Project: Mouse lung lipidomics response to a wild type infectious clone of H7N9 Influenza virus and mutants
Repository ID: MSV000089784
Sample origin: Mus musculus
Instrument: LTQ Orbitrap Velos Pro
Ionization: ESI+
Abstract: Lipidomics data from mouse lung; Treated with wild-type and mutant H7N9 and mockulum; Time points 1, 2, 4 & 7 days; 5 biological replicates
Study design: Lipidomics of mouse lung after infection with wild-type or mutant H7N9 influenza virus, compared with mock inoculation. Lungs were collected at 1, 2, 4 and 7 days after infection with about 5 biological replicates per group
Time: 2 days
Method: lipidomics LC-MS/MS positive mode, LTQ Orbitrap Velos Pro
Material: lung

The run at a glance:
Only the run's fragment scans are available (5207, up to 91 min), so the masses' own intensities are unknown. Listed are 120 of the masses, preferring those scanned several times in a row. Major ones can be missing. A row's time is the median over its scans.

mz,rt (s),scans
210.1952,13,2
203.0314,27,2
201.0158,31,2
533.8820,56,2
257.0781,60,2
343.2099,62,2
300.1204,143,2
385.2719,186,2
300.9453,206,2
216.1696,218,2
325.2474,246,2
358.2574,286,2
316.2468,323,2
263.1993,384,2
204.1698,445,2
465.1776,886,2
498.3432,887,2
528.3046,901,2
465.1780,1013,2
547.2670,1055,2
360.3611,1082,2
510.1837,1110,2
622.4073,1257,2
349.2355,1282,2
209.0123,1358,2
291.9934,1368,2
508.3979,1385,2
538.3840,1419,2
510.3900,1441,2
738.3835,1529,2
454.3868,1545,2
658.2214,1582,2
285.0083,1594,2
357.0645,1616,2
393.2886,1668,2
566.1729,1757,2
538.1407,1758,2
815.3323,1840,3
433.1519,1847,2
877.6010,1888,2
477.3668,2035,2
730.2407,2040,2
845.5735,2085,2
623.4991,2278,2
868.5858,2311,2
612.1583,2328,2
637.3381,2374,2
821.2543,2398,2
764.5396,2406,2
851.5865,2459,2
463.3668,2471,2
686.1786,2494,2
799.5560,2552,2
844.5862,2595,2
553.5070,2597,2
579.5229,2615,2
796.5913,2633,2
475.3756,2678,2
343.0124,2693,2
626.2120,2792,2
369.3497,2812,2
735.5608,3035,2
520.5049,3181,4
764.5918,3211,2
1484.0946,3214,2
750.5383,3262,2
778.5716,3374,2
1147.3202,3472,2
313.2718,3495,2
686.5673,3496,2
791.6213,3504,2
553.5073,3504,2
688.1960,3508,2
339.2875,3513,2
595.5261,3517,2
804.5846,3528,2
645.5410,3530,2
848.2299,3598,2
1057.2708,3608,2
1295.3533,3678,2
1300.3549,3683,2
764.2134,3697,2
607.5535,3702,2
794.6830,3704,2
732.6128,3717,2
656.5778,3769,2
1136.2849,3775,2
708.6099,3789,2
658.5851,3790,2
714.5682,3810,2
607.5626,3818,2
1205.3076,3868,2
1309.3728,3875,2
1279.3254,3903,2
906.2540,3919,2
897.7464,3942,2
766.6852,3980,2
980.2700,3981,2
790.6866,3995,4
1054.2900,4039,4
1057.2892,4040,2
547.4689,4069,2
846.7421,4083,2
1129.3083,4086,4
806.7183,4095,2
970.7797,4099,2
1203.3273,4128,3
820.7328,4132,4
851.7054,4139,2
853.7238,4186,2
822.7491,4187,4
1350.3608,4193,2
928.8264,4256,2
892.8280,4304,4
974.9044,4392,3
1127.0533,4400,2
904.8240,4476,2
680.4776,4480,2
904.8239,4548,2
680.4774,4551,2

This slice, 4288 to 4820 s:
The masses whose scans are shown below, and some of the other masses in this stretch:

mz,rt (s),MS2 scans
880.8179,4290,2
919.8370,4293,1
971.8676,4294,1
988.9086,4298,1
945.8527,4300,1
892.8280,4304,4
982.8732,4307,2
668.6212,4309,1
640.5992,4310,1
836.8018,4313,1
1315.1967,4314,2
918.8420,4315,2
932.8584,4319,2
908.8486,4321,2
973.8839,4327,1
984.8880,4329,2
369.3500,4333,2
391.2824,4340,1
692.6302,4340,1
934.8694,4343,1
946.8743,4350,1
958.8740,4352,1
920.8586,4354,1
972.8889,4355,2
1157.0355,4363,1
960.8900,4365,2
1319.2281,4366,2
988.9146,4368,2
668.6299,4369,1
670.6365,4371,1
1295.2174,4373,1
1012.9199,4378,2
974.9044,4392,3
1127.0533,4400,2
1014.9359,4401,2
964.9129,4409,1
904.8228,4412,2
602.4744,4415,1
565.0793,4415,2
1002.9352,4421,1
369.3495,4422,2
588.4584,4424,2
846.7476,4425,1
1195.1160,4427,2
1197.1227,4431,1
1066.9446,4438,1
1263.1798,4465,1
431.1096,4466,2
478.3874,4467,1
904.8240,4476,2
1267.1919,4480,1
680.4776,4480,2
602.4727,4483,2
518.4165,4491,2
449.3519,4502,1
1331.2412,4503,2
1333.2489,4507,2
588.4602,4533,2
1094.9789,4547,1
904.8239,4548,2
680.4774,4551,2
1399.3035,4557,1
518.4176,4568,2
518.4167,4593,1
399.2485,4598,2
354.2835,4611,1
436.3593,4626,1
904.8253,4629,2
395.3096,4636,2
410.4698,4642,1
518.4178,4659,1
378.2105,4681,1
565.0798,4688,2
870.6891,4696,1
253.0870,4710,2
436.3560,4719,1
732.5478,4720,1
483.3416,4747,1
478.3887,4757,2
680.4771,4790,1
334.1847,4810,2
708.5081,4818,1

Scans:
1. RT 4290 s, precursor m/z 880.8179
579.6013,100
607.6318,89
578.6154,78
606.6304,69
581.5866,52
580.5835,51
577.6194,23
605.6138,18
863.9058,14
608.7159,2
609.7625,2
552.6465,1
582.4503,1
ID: Best ion formula, uncertain: C55H108NO6+. What was isolated is the M+2 isotope of that ion.

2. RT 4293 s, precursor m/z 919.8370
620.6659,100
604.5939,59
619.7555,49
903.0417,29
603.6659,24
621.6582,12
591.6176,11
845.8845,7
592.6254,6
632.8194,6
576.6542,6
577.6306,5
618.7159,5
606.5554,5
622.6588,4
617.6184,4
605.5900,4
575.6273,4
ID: Best ion formula, uncertain: C57H111N2O6+. Another ion of the same compound would help confirm this.

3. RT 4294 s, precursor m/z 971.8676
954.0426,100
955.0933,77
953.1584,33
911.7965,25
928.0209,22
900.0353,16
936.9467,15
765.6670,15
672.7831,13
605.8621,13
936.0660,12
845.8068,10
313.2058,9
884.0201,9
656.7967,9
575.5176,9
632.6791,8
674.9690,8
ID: Best ion formula, uncertain: C61H115N2O6+. Another ion of the same compound would help confirm this.

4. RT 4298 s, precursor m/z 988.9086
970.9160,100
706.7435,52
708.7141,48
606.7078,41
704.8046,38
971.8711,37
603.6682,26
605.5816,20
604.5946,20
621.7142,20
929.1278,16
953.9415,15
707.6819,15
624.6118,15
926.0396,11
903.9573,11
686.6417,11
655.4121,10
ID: Best ion formula, uncertain: C63H120NO6+. What was isolated is the M+2 isotope of that ion.

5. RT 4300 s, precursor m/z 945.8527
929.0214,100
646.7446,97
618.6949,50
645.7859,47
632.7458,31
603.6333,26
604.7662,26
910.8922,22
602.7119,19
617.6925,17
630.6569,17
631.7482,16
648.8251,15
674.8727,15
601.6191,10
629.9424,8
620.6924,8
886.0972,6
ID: Best ion formula, uncertain: C59H113N2O6+. Another ion of the same compound would help confirm this.

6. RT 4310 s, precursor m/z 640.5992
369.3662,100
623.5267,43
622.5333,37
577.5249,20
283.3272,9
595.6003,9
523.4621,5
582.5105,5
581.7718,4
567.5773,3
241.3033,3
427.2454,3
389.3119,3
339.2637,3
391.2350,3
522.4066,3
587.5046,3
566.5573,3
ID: Best ion formula, uncertain: C43H78NO2+. A better scan would help confirm this. Much of the strong signal is not assigned to this ion.

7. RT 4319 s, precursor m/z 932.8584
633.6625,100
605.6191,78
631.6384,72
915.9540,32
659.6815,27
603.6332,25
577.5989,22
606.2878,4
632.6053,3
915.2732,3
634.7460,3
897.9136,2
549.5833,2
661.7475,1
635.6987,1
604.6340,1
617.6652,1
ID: Best ion formula, uncertain: C59H114NO6+.

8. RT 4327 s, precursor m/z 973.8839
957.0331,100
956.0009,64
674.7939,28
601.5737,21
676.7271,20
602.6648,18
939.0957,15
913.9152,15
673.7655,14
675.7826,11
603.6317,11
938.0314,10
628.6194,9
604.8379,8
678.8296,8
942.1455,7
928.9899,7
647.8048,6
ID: Best ion formula, uncertain: C61H117N2O6+. Another ion of the same compound would help confirm this.

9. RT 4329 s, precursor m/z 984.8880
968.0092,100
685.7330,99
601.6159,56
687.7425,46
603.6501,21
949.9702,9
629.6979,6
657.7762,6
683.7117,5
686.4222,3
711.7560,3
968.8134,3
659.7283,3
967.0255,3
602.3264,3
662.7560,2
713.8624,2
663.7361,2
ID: Best ion formula, uncertain: C63H118NO6+.

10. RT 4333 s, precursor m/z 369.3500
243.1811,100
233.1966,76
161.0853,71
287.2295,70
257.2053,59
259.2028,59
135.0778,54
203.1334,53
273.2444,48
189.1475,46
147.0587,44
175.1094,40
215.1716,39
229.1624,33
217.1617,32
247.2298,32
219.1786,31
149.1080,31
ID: Composition C27H45+; not identified further. A better scan would help confirm this. Much of the strong signal is not assigned to this ion.

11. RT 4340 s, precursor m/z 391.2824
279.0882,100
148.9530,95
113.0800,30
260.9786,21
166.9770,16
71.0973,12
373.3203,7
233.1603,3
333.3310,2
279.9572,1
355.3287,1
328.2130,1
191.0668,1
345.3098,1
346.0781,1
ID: Best ion formula, uncertain: C24H39O4+. A better scan would help confirm this. Much of the strong signal is not assigned to this ion.

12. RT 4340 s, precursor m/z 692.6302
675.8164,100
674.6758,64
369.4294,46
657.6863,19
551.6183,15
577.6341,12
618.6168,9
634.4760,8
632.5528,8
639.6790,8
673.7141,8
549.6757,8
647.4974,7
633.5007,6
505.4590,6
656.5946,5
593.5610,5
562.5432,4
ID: Best ion formula, uncertain: C47H82NO2+. A better scan would help confirm this. Much of the strong signal is not assigned to this ion.

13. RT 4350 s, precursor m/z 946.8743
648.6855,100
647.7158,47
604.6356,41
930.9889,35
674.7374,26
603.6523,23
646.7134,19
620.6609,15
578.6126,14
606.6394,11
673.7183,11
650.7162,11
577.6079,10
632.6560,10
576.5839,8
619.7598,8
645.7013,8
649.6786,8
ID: Best ion formula, uncertain: C60H116NO6+.

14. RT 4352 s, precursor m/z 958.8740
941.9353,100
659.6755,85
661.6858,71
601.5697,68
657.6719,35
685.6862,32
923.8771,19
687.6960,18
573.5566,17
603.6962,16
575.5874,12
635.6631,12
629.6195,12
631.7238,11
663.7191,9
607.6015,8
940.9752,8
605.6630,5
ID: Best ion formula, uncertain: C61H116NO6+.

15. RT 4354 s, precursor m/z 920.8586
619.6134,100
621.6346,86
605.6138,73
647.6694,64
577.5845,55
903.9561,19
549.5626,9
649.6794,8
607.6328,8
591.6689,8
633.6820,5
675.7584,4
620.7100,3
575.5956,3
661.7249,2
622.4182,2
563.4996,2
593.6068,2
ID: Best ion formula, uncertain: C58H114NO6+.

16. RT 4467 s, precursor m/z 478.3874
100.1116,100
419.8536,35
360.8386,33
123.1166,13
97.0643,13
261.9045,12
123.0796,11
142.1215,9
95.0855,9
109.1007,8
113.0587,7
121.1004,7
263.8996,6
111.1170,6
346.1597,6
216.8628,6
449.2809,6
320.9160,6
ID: Fragments with one fitting formula: 123.1166 C9H15+, 121.1004 C9H13+, 111.1170 C8H15+, 109.1007 C8H13+, 100.1116 C6H14N+, 95.0855 C7H11+.

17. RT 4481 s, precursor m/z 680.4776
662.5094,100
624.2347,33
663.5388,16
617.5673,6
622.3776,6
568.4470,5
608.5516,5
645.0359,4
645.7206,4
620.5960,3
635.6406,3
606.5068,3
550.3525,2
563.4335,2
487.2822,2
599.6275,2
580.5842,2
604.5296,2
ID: Best ion formula, uncertain: C42H67NO4P+. Another ion of the same compound would help confirm this. Much of the strong signal is not assigned to this ion.

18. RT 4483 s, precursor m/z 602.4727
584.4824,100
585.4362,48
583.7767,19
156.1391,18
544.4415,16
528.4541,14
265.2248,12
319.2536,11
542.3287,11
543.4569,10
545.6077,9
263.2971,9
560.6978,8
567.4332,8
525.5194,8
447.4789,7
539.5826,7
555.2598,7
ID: Best ion formula, uncertain: C37H64NO5+. A better scan would help confirm this.

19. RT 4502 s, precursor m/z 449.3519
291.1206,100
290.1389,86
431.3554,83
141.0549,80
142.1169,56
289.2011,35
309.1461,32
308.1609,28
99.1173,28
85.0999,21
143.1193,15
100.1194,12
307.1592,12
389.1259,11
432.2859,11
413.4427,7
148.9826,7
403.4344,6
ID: Fragments with one fitting formula: 141.0549 C7H9O3+, 99.1173 C7H15+.

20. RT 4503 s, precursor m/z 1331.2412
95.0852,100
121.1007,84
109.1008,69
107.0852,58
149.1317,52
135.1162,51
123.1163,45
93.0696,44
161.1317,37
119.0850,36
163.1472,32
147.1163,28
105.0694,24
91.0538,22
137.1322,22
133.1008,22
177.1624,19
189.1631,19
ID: Fragments with one fitting formula: 163.1472 C12H19+, 161.1317 C12H17+, 149.1317 C11H17+, 147.1163 C11H15+, 137.1322 C10H17+, 135.1162 C10H15+, 133.1008 C10H13+, 123.1163 C9H15+, 121.1007 C9H13+, 119.0850 C9H11+, 109.1008 C8H13+, 107.0852 C8H11+, 105.0694 C8H9+, 95.0852 C7H11+, 93.0696 C7H9+, 91.0538 C7H7+. Often a marker: 91.0538 (benzyl or tropylium); isomers are possible.

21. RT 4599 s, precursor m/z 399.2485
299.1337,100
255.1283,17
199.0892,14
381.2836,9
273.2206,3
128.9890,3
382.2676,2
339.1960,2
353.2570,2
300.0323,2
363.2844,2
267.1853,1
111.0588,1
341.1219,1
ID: Composition C18H40O7P+; not identified further. A better scan would help confirm this. Much of the strong signal is not assigned to this ion.

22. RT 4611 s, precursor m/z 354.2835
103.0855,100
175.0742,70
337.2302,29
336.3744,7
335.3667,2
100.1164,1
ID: Formula candidates: C18H36N5O2+ 0.09. Fragments with one fitting formula: 103.0855 C4H11N2O+.

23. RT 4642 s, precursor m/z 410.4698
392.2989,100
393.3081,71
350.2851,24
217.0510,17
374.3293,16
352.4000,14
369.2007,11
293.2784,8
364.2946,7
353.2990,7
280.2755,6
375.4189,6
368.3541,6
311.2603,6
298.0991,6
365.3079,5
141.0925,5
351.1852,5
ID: Best ion formula, uncertain: C28H60N+. Much of the strong signal is not assigned to this ion.

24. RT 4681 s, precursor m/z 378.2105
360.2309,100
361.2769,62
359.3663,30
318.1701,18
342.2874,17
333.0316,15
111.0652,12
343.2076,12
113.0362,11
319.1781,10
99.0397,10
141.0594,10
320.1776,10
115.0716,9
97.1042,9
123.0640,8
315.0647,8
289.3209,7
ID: Fragments with one fitting formula: 111.0652 C4H7N4+.

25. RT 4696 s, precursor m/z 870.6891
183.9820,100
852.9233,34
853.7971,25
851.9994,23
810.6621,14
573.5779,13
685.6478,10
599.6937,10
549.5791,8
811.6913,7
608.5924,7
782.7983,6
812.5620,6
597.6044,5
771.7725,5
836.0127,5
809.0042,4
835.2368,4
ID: Best ion formula, uncertain: C50H97NO8P+. Much of the strong signal is not assigned to this ion.

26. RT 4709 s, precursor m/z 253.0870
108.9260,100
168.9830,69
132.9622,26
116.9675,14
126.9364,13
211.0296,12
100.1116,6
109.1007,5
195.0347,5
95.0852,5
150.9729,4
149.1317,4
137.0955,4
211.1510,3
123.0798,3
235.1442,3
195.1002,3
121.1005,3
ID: Fragments with one fitting formula: 109.1007 C8H13+.

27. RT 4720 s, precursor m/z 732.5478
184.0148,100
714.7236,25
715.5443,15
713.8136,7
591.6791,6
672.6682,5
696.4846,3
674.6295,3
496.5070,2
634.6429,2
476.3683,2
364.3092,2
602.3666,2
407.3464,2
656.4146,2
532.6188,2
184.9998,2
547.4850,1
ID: Best ion formula, uncertain: C40H79NO8P+.
Assigned peaks: 184.0148 C7H7NO3P+

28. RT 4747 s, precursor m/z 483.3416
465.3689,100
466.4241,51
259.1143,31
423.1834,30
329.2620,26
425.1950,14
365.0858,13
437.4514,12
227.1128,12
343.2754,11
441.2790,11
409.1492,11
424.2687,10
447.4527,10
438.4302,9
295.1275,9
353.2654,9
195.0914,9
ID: Composition C29H48NaO4+; not identified further. Another ion of the same compound would help confirm this.

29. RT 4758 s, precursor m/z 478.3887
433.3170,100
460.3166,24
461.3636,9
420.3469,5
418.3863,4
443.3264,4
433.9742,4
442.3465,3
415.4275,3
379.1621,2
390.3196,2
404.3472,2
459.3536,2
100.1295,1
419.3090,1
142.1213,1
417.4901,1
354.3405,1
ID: Formula candidates: C29H52NO4+ 0.25.

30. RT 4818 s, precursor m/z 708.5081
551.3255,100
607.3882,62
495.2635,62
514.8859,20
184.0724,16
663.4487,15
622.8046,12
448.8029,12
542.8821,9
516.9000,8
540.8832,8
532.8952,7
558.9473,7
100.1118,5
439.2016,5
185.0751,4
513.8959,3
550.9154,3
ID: Formula candidates: C44H71NO4P+ 0.08. Fragments with one fitting formula: 100.1118 C6H14N+.

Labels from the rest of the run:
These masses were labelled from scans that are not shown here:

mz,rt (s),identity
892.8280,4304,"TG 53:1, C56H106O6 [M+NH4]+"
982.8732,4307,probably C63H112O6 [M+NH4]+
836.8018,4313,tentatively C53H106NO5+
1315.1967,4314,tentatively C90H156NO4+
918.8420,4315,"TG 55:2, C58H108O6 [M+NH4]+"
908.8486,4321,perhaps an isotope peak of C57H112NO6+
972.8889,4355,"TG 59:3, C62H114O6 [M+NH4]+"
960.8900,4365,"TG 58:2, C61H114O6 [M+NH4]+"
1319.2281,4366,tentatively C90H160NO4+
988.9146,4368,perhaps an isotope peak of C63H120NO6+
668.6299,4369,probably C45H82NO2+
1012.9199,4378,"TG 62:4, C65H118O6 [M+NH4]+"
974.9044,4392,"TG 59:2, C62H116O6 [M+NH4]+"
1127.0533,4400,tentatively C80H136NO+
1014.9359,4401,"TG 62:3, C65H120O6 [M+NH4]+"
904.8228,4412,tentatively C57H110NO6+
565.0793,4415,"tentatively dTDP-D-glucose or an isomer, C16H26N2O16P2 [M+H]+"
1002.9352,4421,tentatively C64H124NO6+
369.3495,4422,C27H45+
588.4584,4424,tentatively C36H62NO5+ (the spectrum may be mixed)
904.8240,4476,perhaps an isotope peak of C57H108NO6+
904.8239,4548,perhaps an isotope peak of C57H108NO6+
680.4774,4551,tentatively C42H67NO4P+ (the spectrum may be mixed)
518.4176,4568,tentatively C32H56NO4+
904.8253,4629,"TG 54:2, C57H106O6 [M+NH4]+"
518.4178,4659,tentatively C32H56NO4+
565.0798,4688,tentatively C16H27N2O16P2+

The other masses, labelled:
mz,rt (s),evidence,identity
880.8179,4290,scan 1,perhaps an isotope peak of C55H108NO6+
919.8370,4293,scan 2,tentatively C57H111N2O6+
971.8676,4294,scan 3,tentatively C61H115N2O6+
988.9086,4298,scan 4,perhaps an isotope peak of C63H120NO6+
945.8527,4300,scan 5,tentatively C59H113N2O6+
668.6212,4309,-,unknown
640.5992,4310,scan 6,tentatively C43H78NO2+ (the spectrum may be mixed)
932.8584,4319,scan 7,tentatively C59H114NO6+
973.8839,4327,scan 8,tentatively C61H117N2O6+
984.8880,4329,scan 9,tentatively C63H118NO6+
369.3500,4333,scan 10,probably C27H45+ (the spectrum may be mixed)
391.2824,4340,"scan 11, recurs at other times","tentatively C24H39O4+ (the spectrum may be mixed) (perhaps background, or a peak's tail)"
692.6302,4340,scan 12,tentatively C47H82NO2+ (the spectrum may be mixed)
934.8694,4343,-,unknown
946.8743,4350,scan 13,tentatively C60H116NO6+
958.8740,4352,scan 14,tentatively C61H116NO6+
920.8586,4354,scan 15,tentatively C58H114NO6+
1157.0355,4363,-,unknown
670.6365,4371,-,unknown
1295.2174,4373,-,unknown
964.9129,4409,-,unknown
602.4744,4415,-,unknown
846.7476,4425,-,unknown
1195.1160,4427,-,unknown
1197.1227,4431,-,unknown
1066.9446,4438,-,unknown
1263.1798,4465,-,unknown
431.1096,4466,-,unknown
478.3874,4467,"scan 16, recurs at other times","unknown (perhaps background, or a peak's tail)"
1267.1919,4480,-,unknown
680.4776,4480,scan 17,tentatively C42H67NO4P+ (the spectrum may be mixed)
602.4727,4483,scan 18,tentatively C37H64NO5+
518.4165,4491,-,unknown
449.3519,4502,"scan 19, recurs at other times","unknown (perhaps background, or a peak's tail)"
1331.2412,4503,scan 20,unknown
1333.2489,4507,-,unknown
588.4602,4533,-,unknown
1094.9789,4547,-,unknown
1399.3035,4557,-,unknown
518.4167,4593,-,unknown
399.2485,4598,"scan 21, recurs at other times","probably C18H40O7P+ (the spectrum may be mixed) (perhaps background, or a peak's tail)"
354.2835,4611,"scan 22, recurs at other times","unknown (perhaps background, or a peak's tail)"
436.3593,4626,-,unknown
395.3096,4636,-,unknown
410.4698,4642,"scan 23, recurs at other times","tentatively C28H60N+ (the spectrum may be mixed) (perhaps background, or a peak's tail)"
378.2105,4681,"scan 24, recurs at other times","unknown (perhaps background, or a peak's tail)"
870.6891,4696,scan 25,tentatively C50H97NO8P+ (the spectrum may be mixed)
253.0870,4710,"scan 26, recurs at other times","unknown (perhaps background, or a peak's tail)"
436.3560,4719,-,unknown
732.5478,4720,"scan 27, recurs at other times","tentatively C40H79NO8P+ (perhaps background, or a peak's tail)"
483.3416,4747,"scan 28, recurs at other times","probably C29H48NaO4+ (perhaps background, or a peak's tail)"
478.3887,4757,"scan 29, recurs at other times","unknown (perhaps background, or a peak's tail)"
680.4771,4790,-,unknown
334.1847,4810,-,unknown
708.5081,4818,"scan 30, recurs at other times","unknown (perhaps background, or a peak's tail)"